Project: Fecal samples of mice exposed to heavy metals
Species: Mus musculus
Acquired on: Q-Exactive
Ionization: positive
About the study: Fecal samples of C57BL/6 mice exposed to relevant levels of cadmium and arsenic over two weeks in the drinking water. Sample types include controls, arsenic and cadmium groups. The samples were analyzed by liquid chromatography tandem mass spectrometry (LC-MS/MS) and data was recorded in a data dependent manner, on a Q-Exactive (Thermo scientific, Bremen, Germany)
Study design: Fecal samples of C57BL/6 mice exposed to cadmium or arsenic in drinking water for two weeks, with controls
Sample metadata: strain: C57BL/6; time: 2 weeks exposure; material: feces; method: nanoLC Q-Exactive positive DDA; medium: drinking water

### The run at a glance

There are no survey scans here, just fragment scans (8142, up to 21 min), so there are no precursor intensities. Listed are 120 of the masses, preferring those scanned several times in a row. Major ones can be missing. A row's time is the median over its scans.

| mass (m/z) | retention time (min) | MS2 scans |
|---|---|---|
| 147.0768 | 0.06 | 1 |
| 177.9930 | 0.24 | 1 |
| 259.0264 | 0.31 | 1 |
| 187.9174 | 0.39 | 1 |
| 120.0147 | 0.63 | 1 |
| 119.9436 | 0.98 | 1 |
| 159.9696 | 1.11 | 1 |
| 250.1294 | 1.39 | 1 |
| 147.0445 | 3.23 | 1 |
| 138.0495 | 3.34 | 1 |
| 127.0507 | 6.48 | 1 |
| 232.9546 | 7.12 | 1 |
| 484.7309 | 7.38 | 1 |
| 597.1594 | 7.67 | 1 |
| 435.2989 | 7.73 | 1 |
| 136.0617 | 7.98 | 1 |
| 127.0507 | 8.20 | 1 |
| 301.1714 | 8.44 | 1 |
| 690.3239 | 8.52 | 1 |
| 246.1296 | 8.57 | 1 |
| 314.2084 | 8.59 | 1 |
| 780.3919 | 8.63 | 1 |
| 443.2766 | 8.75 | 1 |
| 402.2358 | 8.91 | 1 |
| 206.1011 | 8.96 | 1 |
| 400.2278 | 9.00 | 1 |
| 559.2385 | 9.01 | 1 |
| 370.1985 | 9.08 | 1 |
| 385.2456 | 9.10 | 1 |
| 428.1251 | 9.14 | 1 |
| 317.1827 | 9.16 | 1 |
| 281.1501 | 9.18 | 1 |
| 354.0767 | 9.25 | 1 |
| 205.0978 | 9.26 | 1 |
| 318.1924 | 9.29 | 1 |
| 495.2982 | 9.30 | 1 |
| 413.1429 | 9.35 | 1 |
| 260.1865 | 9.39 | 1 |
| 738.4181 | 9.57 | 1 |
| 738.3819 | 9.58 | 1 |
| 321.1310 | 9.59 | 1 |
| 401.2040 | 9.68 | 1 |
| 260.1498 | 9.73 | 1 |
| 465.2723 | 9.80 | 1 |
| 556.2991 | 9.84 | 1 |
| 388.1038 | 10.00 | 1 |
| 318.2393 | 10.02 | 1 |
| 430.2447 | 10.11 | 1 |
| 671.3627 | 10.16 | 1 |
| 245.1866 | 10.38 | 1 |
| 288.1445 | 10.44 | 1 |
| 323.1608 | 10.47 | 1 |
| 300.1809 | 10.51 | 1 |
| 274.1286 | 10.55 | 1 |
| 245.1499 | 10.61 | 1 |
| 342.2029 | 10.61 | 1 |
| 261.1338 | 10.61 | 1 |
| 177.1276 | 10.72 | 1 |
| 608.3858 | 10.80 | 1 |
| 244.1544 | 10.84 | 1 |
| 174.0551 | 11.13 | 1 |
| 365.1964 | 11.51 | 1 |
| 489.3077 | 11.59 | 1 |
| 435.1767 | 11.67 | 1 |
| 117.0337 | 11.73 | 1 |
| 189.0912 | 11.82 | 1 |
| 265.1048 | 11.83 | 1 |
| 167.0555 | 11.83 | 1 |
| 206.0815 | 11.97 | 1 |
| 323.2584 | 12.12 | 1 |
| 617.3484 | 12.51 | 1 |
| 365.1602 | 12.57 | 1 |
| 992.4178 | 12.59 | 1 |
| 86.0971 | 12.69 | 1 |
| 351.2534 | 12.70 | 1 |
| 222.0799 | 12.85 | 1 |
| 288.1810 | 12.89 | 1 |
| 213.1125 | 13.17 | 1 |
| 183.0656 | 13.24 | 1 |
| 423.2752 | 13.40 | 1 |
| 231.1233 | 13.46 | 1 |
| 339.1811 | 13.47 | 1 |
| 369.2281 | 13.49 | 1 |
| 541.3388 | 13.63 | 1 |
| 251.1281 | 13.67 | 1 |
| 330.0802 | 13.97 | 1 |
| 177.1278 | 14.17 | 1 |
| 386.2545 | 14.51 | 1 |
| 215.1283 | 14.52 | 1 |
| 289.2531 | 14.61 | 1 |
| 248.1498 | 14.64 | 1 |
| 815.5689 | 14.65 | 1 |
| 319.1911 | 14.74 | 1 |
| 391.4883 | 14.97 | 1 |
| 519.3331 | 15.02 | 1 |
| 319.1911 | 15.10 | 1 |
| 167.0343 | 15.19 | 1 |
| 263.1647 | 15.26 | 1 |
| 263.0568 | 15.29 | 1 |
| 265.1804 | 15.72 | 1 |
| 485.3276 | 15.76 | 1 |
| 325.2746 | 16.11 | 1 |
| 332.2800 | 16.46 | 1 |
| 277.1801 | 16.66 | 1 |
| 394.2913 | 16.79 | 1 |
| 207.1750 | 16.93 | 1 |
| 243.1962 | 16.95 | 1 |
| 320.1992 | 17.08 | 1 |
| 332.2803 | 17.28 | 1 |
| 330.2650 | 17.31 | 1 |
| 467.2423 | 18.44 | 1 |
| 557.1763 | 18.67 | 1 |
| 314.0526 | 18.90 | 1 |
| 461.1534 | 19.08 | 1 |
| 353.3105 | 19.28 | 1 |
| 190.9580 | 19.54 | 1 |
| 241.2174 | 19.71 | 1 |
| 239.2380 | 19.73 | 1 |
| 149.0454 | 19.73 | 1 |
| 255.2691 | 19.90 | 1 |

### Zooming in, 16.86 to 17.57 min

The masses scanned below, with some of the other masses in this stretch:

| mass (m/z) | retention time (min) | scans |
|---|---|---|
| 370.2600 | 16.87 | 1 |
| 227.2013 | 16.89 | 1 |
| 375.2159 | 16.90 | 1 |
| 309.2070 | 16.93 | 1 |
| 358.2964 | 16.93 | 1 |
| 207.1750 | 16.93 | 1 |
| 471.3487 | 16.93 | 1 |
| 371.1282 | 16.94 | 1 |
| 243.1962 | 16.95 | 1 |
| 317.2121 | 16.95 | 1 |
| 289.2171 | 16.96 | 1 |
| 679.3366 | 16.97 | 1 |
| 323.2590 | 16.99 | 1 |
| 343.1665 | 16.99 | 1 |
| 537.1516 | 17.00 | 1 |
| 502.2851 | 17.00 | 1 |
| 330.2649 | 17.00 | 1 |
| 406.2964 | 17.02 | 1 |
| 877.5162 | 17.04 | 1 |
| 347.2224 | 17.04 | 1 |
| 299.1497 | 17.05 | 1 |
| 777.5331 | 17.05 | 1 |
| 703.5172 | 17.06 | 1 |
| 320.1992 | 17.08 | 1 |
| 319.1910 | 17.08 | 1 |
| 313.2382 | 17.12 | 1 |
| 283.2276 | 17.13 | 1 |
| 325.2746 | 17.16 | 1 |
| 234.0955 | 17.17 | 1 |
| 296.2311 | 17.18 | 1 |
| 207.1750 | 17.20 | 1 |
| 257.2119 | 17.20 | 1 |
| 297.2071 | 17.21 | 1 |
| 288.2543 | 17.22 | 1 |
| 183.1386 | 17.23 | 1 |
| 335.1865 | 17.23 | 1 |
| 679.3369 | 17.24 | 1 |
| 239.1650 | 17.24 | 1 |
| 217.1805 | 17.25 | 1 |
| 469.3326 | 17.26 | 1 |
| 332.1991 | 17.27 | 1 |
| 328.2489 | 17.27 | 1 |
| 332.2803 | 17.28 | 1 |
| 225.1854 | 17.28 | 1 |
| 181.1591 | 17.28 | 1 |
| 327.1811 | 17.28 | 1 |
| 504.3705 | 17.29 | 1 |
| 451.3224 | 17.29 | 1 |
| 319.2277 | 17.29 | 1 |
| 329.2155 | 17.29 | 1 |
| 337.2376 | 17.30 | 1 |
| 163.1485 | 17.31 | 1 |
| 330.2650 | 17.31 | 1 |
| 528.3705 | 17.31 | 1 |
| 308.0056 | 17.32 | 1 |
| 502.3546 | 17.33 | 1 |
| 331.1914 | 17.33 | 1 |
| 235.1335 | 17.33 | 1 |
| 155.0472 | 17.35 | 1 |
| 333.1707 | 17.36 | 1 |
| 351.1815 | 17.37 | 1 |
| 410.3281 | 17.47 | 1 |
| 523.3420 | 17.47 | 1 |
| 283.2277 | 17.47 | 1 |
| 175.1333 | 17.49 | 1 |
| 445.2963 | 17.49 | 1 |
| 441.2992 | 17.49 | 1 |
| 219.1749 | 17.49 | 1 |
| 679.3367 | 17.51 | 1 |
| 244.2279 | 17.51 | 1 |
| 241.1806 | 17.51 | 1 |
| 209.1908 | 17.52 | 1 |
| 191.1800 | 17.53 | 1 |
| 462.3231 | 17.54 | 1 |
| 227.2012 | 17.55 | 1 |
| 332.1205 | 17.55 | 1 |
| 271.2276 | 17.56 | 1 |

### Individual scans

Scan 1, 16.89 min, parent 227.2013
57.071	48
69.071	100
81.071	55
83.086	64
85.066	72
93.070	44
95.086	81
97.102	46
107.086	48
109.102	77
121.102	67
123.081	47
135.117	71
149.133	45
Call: C14H27O2+; most likely C14H26O2 as [M+H]+. No structure assigned. (p = 0.96). Class: Fatty Acyls.
Assigned peaks: m/z 57.071 C4H9+ | m/z 69.071 C5H9+ | m/z 81.071 C6H9+ | m/z 83.086 C6H11+ | m/z 85.066 C5H9O+ | m/z 93.070 C7H9+ | m/z 95.086 C7H11+ | m/z 97.102 C7H13+ | m/z 107.086 C8H11+ | m/z 109.102 C8H13+ | m/z 121.102 C9H13+ | m/z 123.081 C8H11O+ | m/z 149.133 C11H17+

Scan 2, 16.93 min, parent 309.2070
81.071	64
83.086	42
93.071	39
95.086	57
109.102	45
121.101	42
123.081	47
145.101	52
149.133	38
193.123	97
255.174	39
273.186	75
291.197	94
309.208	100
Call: Ion formula C18H29O4+; adduct and structure open. (p = 1.00).
Assigned peaks: m/z 81.071 C6H9+ | m/z 83.086 C6H11+ | m/z 93.071 C7H9+ | m/z 95.086 C7H11+ | m/z 109.102 C8H13+ | m/z 121.101 C9H13+ | m/z 123.081 C8H11O+ | m/z 145.101 C11H13+ | m/z 149.133 C11H17+ | m/z 193.123 C12H17O2+ | m/z 273.186 C18H25O2+ loss of 2 H2O | m/z 291.197 C18H27O3+ loss of H2O | m/z 309.208 C18H29O4+ precursor

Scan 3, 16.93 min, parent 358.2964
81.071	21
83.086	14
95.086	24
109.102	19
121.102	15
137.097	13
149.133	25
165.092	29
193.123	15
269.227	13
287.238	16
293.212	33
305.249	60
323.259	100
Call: C20H40NO4+; most likely C20H36O4 as [M+NH4]+. No structure assigned. (p = 0.89).
Assigned peaks: m/z 81.071 C6H9+ | m/z 83.086 C6H11+ | m/z 95.086 C7H11+ | m/z 109.102 C8H13+ | m/z 121.102 C9H13+ | m/z 137.097 C9H13O+ | m/z 149.133 C11H17+ | m/z 165.092 C10H13O2+ | m/z 193.123 C12H17O2+ | m/z 269.227 C20H29+ | m/z 287.238 C20H31O+ | m/z 305.249 C20H33O2+ loss of 2 H2O + NH3 | m/z 323.259 C20H35O3+ loss of H2O + NH3

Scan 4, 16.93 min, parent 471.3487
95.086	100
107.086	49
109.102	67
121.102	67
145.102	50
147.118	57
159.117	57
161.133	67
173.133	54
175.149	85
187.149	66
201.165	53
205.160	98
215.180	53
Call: Ion formula C30H47O4+; adduct and structure open. (p = 1.00).
Assigned peaks: m/z 95.086 C7H11+ | m/z 107.086 C8H11+ | m/z 109.102 C8H13+ | m/z 121.102 C9H13+ | m/z 145.102 C11H13+ | m/z 147.118 C11H15+ | m/z 159.117 C12H15+ | m/z 161.133 C12H17+ | m/z 173.133 C13H17+ | m/z 175.149 C13H19+ | m/z 187.149 C14H19+ | m/z 201.165 C15H21+ | m/z 205.160 C14H21O+ | m/z 215.180 C16H23+

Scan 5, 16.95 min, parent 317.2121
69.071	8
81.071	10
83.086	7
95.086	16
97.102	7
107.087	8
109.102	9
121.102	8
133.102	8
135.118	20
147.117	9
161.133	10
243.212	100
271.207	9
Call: Ion formula C20H29O3+; adduct and structure open. (p = 1.00).
Assigned peaks: m/z 69.071 C5H9+ | m/z 81.071 C6H9+ | m/z 83.086 C6H11+ | m/z 95.086 C7H11+ | m/z 97.102 C7H13+ | m/z 107.087 C8H11+ | m/z 109.102 C8H13+ | m/z 121.102 C9H13+ | m/z 133.102 C10H13+ | m/z 135.118 C10H15+ | m/z 147.117 C11H15+ | m/z 161.133 C12H17+ | m/z 243.212 C18H27+ loss of C2H2O3 | m/z 271.207 C19H27O+ loss of CH2O2

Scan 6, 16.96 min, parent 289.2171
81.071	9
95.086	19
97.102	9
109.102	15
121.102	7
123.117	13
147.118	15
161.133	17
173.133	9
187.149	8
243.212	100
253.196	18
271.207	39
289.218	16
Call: Ion formula C19H29O2+; adduct and structure open. (p = 1.00).
Assigned peaks: m/z 81.071 C6H9+ | m/z 95.086 C7H11+ | m/z 97.102 C7H13+ | m/z 109.102 C8H13+ | m/z 121.102 C9H13+ | m/z 123.117 C9H15+ | m/z 147.118 C11H15+ | m/z 161.133 C12H17+ | m/z 173.133 C13H17+ | m/z 187.149 C14H19+ | m/z 243.212 C18H27+ loss of CH2O2 | m/z 253.196 C19H25+ loss of 2 H2O | m/z 271.207 C19H27O+ loss of H2O | m/z 289.218 C19H29O2+ precursor

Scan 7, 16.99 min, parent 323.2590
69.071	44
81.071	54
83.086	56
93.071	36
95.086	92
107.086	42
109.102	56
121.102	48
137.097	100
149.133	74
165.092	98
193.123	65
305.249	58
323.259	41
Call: Appears at about the same time as scan 3, and together they fit one molecule, C20H36O4, as [M+NH4]+ there and [M+H-H2O]+ here. So this ion is probably C20H35O3+.
Assigned peaks: m/z 69.071 C5H9+ | m/z 81.071 C6H9+ | m/z 83.086 C6H11+ | m/z 93.071 C7H9+ | m/z 95.086 C7H11+ | m/z 107.086 C8H11+ | m/z 109.102 C8H13+ | m/z 121.102 C9H13+ | m/z 137.097 C9H13O+ | m/z 149.133 C11H17+ | m/z 165.092 C10H13O2+ | m/z 193.123 C12H17O2+ | m/z 305.249 C20H33O2+ loss of H2O | m/z 323.259 C20H35O3+ precursor

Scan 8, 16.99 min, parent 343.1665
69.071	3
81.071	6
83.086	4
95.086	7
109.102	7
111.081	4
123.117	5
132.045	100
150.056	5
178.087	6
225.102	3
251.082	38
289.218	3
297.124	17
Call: C19H23N2O4+; most likely C19H22N2O4 as [M+H]+. No structure assigned. (p = 0.97).
Assigned peaks: m/z 81.071 C6H9+ | m/z 95.086 C7H11+ | m/z 109.102 C8H13+ | m/z 123.117 C9H15+ | m/z 132.045 C8H6NO+ | m/z 150.056 C8H8NO2+ | m/z 178.087 C10H12NO2+ | m/z 297.124 C17H17N2O3+ loss of C2H6O

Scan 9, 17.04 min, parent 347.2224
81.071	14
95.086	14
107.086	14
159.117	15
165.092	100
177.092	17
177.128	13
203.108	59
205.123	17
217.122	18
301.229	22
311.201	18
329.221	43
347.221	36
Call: C21H31O4+; most likely C21H30O4 as [M+H]+. No structure assigned. (p = 0.89).
Candidates for C21H30O4 [M+H]+, with the chance of each: Cc1c(C)c2c(c(C)c1O)C=CC(C)(CCCC(C)CCC(=O)O)O2 (in silico) (0.11) | CCOC(=O)C(C)=CCCC1(C)CCc2c(C)c(O)c(C)c(C)c2O1 (0.03) | not listed (0.86)
Assigned peaks: m/z 81.071 C6H9+ | m/z 95.086 C7H11+ | m/z 107.086 C8H11+ | m/z 159.117 C12H15+ | m/z 165.092 C10H13O2+ | m/z 177.092 C11H13O2+ | m/z 177.128 C12H17O+ | m/z 203.108 C13H15O2+ | m/z 205.123 C13H17O2+ | m/z 311.201 C21H27O2+ loss of 2 H2O | m/z 347.221 C21H31O4+ precursor

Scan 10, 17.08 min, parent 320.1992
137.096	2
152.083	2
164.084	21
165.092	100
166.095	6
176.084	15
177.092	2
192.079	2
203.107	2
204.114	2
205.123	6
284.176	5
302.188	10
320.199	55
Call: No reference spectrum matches. Candidate ion formulas, none certain: C15H31NO4P+ 0.81; C17H26N3O3+ 0.15. The first would be C15H30NO4P as [M+H]+.

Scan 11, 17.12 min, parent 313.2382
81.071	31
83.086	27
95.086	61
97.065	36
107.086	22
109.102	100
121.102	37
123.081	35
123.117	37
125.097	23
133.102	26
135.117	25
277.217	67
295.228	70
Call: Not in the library, but it fragments like FA 18:2 offset by +31.9898 = +O2. Ion C18H33O4+, neutral C18H32O4. The scaffold is a hypothesis.
Assigned peaks: m/z 81.071 C6H9+ | m/z 83.086 C6H11+ | m/z 95.086 C7H11+ | m/z 97.065 C6H9O+ | m/z 107.086 C8H11+ | m/z 109.102 C8H13+ | m/z 121.102 C9H13+ | m/z 123.081 C8H11O+ | m/z 123.117 C9H15+ | m/z 125.097 C8H13O+ | m/z 133.102 C10H13+ | m/z 135.117 C10H15+ | m/z 277.217 C18H29O2+ loss of 2 H2O | m/z 295.228 C18H31O3+ loss of H2O

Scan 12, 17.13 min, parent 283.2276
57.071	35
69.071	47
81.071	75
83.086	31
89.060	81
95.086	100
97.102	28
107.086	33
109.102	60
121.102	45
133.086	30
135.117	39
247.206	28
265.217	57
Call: Ion formula C17H31O3+; adduct and structure open. (p = 0.99).
Assigned peaks: m/z 57.071 C4H9+ | m/z 69.071 C5H9+ | m/z 81.071 C6H9+ | m/z 83.086 C6H11+ | m/z 95.086 C7H11+ | m/z 97.102 C7H13+ | m/z 107.086 C8H11+ | m/z 109.102 C8H13+ | m/z 121.102 C9H13+ | m/z 135.117 C10H15+ | m/z 247.206 C17H27O+ loss of 2 H2O | m/z 265.217 C17H29O2+ loss of H2O

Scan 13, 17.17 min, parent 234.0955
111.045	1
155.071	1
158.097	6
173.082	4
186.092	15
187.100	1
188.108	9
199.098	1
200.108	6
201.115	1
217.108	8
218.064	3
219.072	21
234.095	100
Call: C13H16NOS+; most likely C13H15NOS as [M+H]+. No structure assigned. (p = 0.86).
Assigned peaks: m/z 158.097 C11H12N+ loss of C2H4OS | m/z 186.092 C12H12NO+ loss of CH4S | m/z 188.108 C12H14NO+ loss of CH2S | m/z 200.108 C13H14NO+ loss of H2S | m/z 218.064 C12H12NOS+ loss of CH4 | m/z 219.072 C12H13NOS+• | m/z 234.095 C13H16NOS+ precursor

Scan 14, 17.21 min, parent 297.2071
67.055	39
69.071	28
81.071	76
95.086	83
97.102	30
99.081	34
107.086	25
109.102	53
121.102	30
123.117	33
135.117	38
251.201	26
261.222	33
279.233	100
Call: Ion formula probably C17H29O4+. (p = 0.75).
Assigned peaks: m/z 67.055 C5H7+ | m/z 69.071 C5H9+ | m/z 81.071 C6H9+ | m/z 95.086 C7H11+ | m/z 97.102 C7H13+ | m/z 99.081 C6H11O+ | m/z 107.086 C8H11+ | m/z 109.102 C8H13+ | m/z 121.102 C9H13+ | m/z 123.117 C9H15+ | m/z 135.117 C10H15+ | m/z 251.201 C16H27O2+ loss of CH2O2

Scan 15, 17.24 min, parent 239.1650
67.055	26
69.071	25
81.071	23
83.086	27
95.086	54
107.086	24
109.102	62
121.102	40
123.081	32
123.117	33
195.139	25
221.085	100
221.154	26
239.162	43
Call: Ion formula C14H23O3+; adduct and structure open. (p = 1.00).
Assigned peaks: m/z 67.055 C5H7+ | m/z 69.071 C5H9+ | m/z 81.071 C6H9+ | m/z 83.086 C6H11+ | m/z 95.086 C7H11+ | m/z 107.086 C8H11+ | m/z 109.102 C8H13+ | m/z 121.102 C9H13+ | m/z 123.081 C8H11O+ | m/z 123.117 C9H15+ | m/z 195.139 C12H19O2+ loss of C2H4O | m/z 221.154 C14H21O2+ loss of H2O

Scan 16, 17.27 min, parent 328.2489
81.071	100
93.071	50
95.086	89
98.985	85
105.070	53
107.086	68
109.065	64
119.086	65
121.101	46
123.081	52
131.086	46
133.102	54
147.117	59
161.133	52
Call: C18H34NO4+; most likely C18H30O4 as [M+NH4]+. No structure assigned. (p = 0.94).
Assigned peaks: m/z 81.071 C6H9+ | m/z 93.071 C7H9+ | m/z 95.086 C7H11+ | m/z 105.070 C8H9+ | m/z 107.086 C8H11+ | m/z 109.065 C7H9O+ | m/z 119.086 C9H11+ | m/z 121.101 C9H13+ | m/z 123.081 C8H11O+ | m/z 131.086 C10H11+ | m/z 133.102 C10H13+ | m/z 147.117 C11H15+ | m/z 161.133 C12H17+

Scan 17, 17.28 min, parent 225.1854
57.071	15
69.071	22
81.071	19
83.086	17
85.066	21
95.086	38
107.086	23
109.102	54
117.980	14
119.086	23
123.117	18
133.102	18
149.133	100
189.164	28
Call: Ion formula C14H25O2+; adduct and structure open. (p = 1.00).
Assigned peaks: m/z 57.071 C4H9+ | m/z 69.071 C5H9+ | m/z 81.071 C6H9+ | m/z 83.086 C6H11+ | m/z 85.066 C5H9O+ | m/z 95.086 C7H11+ | m/z 107.086 C8H11+ | m/z 109.102 C8H13+ | m/z 119.086 C9H11+ | m/z 123.117 C9H15+ | m/z 149.133 C11H17+ loss of C3H8O2 | m/z 189.164 C14H21+ loss of 2 H2O

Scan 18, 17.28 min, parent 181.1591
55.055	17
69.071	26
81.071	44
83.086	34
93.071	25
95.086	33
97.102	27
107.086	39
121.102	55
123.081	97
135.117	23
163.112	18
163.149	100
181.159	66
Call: Ion formula C12H21O+; adduct and structure open. (p = 1.00).
Assigned peaks: m/z 55.055 C4H7+ | m/z 69.071 C5H9+ | m/z 81.071 C6H9+ | m/z 83.086 C6H11+ loss of C6H10O | m/z 93.071 C7H9+ loss of C5H12O | m/z 95.086 C7H11+ loss of C5H10O | m/z 97.102 C7H13+ loss of C5H8O | m/z 107.086 C8H11+ loss of C4H10O | m/z 121.102 C9H13+ loss of C3H8O | m/z 123.081 C8H11O+ loss of C4H10 | m/z 135.117 C10H15+ loss of C2H6O | m/z 163.149 C12H19+ loss of H2O | m/z 181.159 C12H21O+ precursor

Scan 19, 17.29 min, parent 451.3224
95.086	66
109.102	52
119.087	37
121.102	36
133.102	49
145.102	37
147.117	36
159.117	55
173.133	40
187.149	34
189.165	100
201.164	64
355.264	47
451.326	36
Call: Ion formula C30H43O3+; adduct and structure open. (p = 1.00).
Assigned peaks: m/z 95.086 C7H11+ | m/z 109.102 C8H13+ | m/z 119.087 C9H11+ | m/z 121.102 C9H13+ | m/z 133.102 C10H13+ | m/z 145.102 C11H13+ | m/z 147.117 C11H15+ | m/z 159.117 C12H15+ | m/z 173.133 C13H17+ | m/z 187.149 C14H19+ | m/z 189.165 C14H21+ | m/z 201.164 C15H21+ | m/z 355.264 C24H35O2+ loss of C6H8O | m/z 451.326 C30H43O3+ precursor

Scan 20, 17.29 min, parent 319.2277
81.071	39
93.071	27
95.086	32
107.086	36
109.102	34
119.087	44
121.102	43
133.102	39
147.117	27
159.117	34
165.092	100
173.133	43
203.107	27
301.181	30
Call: Ion formula C20H31O3+; adduct and structure open. (p = 1.00).
Candidates, with the chance of each: Steviol, C=C1CC23CCC4C(C)(C(=O)O)CCCC4(C)C2CCC1(O)C3 as [M+H]+ (0.17) | Isosteviol, CC12CCC3C(CCC4C(C)(C(=O)O)CCCC34C)(CC1=O)C2 as [M+H]+ (0.04) | C=C1CCC2C(C)(C(=O)O)CCCC2(C)C1CCC(=CCO)CO as [M+H-H2O]+ (0.03) | not listed (0.76)
Assigned peaks: m/z 81.071 C6H9+ | m/z 93.071 C7H9+ | m/z 95.086 C7H11+ | m/z 107.086 C8H11+ | m/z 109.102 C8H13+ | m/z 119.087 C9H11+ | m/z 121.102 C9H13+ | m/z 133.102 C10H13+ | m/z 147.117 C11H15+ | m/z 159.117 C12H15+ | m/z 165.092 C10H13O2+ | m/z 173.133 C13H17+ | m/z 203.107 C13H15O2+

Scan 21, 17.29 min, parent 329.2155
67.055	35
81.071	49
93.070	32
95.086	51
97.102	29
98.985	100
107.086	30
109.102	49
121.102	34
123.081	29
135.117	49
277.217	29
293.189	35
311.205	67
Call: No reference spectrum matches. Formula: undetermined. By mass alone: 135.117 C10H15+, 123.081 C8H11O+, 121.102 C9H13+, 109.102 C8H13+, 107.086 C8H11+, 97.102 C7H13+, 95.086 C7H11+, 93.070 C7H9+, 81.071 C6H9+, 67.055 C5H7+.

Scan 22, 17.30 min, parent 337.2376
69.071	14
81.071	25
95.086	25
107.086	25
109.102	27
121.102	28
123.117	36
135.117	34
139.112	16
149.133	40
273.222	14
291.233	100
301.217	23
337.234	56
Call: Level 3: C20H32O4 | [M+H]+ | Dihydroagathic acid or isomer | C=C1CCC2C(C)(C(=O)O)CCCC2(C)C1CCC(C)CC(=O)O.
Assigned peaks: m/z 81.071 C6H9+ | m/z 95.086 C7H11+ | m/z 107.086 C8H11+ | m/z 109.102 C8H13+ | m/z 121.102 C9H13+ | m/z 123.117 C9H15+ | m/z 135.117 C10H15+ | m/z 139.112 C9H15O+ | m/z 149.133 C11H17+ | m/z 273.222 C19H29O+ loss of CH2O2 + H2O | m/z 291.233 C19H31O2+ loss of CH2O2 | m/z 301.217 C20H29O2+ loss of 2 H2O

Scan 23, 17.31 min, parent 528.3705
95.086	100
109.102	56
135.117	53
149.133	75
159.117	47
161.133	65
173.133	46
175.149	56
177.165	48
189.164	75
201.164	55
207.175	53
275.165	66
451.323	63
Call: C32H50NO5+; most likely C32H46O5 as [M+NH4]+. No structure assigned. (p = 0.76).
Assigned peaks: m/z 95.086 C7H11+ | m/z 109.102 C8H13+ | m/z 135.117 C10H15+ | m/z 149.133 C11H17+ | m/z 159.117 C12H15+ | m/z 161.133 C12H17+ | m/z 173.133 C13H17+ | m/z 175.149 C13H19+ | m/z 177.165 C13H21+ | m/z 189.164 C14H21+ | m/z 201.164 C15H21+ | m/z 207.175 C14H23O+ | m/z 275.165 C17H23O3+ | m/z 451.323 C30H43O3+ loss of C2H7NO2

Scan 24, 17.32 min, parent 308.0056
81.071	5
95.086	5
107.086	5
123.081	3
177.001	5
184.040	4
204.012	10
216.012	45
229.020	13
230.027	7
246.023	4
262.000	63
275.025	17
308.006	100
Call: C13H10NO4S2+; most likely C13H9NO4S2 as [M+H]+. No structure assigned. (p = 0.95).
Assigned peaks: m/z 177.001 C9H5O2S+ | m/z 184.040 C11H6NO2+ | m/z 204.012 C10H6NO2S+ | m/z 216.012 C11H6NO2S+ loss of C2H4O2S | m/z 229.020 C12H7NO2S+• | m/z 230.027 C12H8NO2S+ loss of CH2O2S | m/z 246.023 C12H8NO3S+ loss of CH2OS | m/z 262.000 C12H8NO2S2+ loss of CH2O2 | m/z 275.025 C13H9NO4S+• | m/z 308.006 C13H10NO4S2+ precursor

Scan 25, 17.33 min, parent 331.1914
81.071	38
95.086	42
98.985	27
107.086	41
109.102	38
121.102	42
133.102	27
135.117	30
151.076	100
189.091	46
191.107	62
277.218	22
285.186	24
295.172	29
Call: Ion formula C20H27O4+; adduct and structure open. (p = 1.00).
Assigned peaks: m/z 81.071 C6H9+ | m/z 95.086 C7H11+ | m/z 107.086 C8H11+ | m/z 109.102 C8H13+ | m/z 121.102 C9H13+ | m/z 133.102 C10H13+ | m/z 135.117 C10H15+ | m/z 151.076 C9H11O2+ | m/z 189.091 C12H13O2+ | m/z 191.107 C12H15O2+ | m/z 285.186 C19H25O2+ loss of CH2O2 | m/z 295.172 C20H23O2+ loss of 2 H2O

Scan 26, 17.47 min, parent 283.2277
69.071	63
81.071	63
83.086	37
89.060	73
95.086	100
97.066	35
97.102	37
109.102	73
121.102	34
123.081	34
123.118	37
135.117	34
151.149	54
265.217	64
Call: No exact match. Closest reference: FA 16:1 ([M+H]+ 255.2319), shifted by +27.9949 (+CO). Formula C17H30O3, [M+H]+. The link is tentative.
Assigned peaks: m/z 69.071 C5H9+ | m/z 81.071 C6H9+ | m/z 83.086 C6H11+ | m/z 95.086 C7H11+ | m/z 97.066 C6H9O+ | m/z 97.102 C7H13+ | m/z 109.102 C8H13+ | m/z 121.102 C9H13+ | m/z 123.081 C8H11O+ | m/z 123.118 C9H15+ | m/z 135.117 C10H15+ | m/z 151.149 C11H19+ | m/z 265.217 C17H29O2+ loss of H2O

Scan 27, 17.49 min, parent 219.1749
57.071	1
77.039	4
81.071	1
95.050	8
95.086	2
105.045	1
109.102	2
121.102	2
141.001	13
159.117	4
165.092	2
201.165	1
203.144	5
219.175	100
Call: C15H23O+; most likely C15H22O as [M+H]+. No structure assigned. (p = 0.79).
Assigned peaks: m/z 57.071 C4H9+ | m/z 77.039 C6H5+ | m/z 81.071 C6H9+ | m/z 95.050 C6H7O+ | m/z 95.086 C7H11+ | m/z 109.102 C8H13+ | m/z 121.102 C9H13+ loss of C6H10O | m/z 159.117 C12H15+ loss of C3H8O | m/z 201.165 C15H21+ loss of H2O | m/z 203.144 C14H19O+ loss of CH4 | m/z 219.175 C15H23O+ precursor

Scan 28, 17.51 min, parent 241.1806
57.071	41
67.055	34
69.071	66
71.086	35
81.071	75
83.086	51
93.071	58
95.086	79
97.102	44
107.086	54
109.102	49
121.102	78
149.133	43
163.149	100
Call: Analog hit: 12-Hydroxy lauric acid | O=C(O)CCCCCCCCCCCO | [M+H-H2O]+ | delta +42.0106 | +C2H2O. Ion formula C14H25O3+. Likely change: an acetyl group added. The formula is firmer than the structure.
Assigned peaks: m/z 57.071 C4H9+ | m/z 67.055 C5H7+ | m/z 69.071 C5H9+ | m/z 71.086 C5H11+ | m/z 81.071 C6H9+ | m/z 83.086 C6H11+ | m/z 93.071 C7H9+ | m/z 95.086 C7H11+ | m/z 97.102 C7H13+ | m/z 107.086 C8H11+ | m/z 109.102 C8H13+ | m/z 121.102 C9H13+ | m/z 163.149 C12H19+ loss of C2H6O3

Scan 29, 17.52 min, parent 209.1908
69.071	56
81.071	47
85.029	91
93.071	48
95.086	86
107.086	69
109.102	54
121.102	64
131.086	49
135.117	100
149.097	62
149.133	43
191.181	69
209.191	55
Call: C14H25O+; most likely C14H24O as [M+H]+. No structure assigned. (p = 0.73).
Assigned peaks: m/z 69.071 C5H9+ | m/z 81.071 C6H9+ | m/z 93.071 C7H9+ | m/z 95.086 C7H11+ | m/z 107.086 C8H11+ | m/z 109.102 C8H13+ | m/z 121.102 C9H13+ loss of C5H12O | m/z 135.117 C10H15+ loss of C4H10O | m/z 149.133 C11H17+ loss of C3H8O | m/z 191.181 C14H23+ loss of H2O | m/z 209.191 C14H25O+ precursor

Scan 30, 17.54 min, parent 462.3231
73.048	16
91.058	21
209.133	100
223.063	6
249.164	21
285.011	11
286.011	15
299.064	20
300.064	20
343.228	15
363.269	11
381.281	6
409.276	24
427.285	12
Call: Ion formula probably C27H44NO5+. (p = 0.83).
Assigned peaks: m/z 209.133 C16H17+ | m/z 343.228 C22H31O3+ | m/z 363.269 C26H35O+ | m/z 381.281 C26H37O2+ | m/z 409.276 C27H37O3+ loss of 2 H2O + NH3 | m/z 427.285 C27H39O4+ loss of H2O + NH3

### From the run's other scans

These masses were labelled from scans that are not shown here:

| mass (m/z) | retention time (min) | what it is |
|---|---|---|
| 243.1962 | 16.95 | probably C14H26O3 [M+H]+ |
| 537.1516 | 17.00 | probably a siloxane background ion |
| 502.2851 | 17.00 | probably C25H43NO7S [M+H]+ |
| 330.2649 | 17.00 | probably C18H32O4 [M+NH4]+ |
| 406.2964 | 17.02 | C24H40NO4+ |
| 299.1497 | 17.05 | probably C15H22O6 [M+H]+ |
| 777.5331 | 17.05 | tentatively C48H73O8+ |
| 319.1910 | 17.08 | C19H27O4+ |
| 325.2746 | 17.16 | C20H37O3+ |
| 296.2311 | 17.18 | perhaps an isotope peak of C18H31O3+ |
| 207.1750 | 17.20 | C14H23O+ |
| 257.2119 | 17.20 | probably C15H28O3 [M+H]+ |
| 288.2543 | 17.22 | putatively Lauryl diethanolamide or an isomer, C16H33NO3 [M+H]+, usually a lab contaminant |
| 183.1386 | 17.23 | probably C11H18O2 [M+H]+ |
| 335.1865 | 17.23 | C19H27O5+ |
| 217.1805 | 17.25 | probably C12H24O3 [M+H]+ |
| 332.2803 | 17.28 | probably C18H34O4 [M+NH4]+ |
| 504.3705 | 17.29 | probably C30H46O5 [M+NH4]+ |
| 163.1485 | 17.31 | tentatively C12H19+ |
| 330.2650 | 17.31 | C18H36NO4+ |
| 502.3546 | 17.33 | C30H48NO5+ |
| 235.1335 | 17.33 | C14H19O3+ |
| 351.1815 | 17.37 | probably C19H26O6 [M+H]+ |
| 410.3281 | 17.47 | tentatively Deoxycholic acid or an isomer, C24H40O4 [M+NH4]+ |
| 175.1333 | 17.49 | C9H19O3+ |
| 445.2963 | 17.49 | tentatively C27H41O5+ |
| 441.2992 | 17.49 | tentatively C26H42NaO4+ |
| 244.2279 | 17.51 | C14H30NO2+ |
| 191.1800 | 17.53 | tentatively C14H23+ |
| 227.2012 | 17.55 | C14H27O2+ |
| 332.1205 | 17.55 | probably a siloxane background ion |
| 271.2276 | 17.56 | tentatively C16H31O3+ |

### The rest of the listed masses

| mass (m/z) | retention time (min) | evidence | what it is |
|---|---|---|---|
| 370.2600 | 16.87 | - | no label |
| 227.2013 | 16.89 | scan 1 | probably C14H26O2 [M+H]+ |
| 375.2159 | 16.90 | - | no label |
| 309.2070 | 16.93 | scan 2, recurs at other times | C18H29O4+ (perhaps background, or a peak's tail) |
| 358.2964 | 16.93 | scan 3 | probably C20H36O4 [M+NH4]+ |
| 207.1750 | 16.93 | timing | probably [M+H-2H2O]+ of the molecule that gives 243.1962 (C14H26O3) |
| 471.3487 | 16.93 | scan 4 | C30H47O4+ |
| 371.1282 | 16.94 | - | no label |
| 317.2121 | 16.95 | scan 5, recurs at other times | C20H29O3+ (perhaps background, or a peak's tail) |
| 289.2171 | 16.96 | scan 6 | C19H29O2+ |
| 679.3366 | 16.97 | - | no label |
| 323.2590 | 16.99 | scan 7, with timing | probably [M+H-H2O]+ of the molecule that gives 358.2964 (C20H36O4) |
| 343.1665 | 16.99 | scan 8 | probably C19H22N2O4 [M+H]+ |
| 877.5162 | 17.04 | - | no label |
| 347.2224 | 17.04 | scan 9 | probably C21H30O4 [M+H]+ |
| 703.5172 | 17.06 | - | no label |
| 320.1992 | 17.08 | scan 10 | no label |
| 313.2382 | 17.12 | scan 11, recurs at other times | C18H33O4+ (perhaps background, or a peak's tail) |
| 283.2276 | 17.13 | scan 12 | C17H31O3+ |
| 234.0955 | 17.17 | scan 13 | probably C13H15NOS [M+H]+ |
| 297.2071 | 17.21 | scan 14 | tentatively C17H29O4+ |
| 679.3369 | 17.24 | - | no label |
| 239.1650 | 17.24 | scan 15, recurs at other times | C14H23O3+ (perhaps background, or a peak's tail) |
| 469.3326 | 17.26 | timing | probably [M+H-H2O]+ of the molecule that gives 504.3705 (C30H46O5) |
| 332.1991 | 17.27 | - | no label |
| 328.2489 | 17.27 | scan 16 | probably C18H30O4 [M+NH4]+ |
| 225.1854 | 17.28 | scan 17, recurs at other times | C14H25O2+ (perhaps background, or a peak's tail) |
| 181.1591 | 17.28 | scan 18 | C12H21O+ |
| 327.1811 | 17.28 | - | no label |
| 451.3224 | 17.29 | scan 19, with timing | probably [M+H-2H2O]+ of the molecule that gives 504.3705 (C30H46O5) |
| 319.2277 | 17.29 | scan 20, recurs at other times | C20H31O3+ (perhaps background, or a peak's tail) |
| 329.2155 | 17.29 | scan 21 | no label |
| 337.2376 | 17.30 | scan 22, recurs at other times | tentatively Dihydroagathic acid or an isomer, C20H32O4 [M+H]+ (perhaps background, or a peak's tail) |
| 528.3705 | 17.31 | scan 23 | probably C32H46O5 [M+NH4]+ |
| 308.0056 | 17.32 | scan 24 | probably C13H9NO4S2 [M+H]+ |
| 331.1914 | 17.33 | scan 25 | C20H27O4+ |
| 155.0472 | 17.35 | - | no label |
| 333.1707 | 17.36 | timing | probably [M+H-H2O]+ of the molecule that gives 351.1815 (C19H26O6) |
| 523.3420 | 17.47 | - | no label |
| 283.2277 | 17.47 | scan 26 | probably C17H30O3 [M+H]+ |
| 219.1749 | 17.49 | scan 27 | probably C15H22O [M+H]+ |
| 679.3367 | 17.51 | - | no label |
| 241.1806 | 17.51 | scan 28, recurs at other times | C14H25O3+ (perhaps background, or a peak's tail) |
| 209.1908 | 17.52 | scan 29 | probably C14H24O [M+H]+ |
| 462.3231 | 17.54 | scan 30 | tentatively C27H44NO5+ |

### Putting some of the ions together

- At 16.93 min, 2 masses probably come from one molecule, C20H36O4: 358.2964 [M+NH4]+ and 323.2590 [M+H-H2O]+.
- At 16.95 min, 2 masses probably come from one molecule, C14H26O3: 243.1962 [M+H]+ and 207.1750 [M+H-2H2O]+.
- At 17.29 min, 3 masses probably come from one molecule, C30H46O5: 504.3705 [M+NH4]+, 469.3326 [M+H-H2O]+ and 451.3224 [M+H-2H2O]+.
- At 17.37 min, 2 masses probably come from one molecule, C19H26O6: 351.1815 [M+H]+ and 333.1707 [M+H-H2O]+.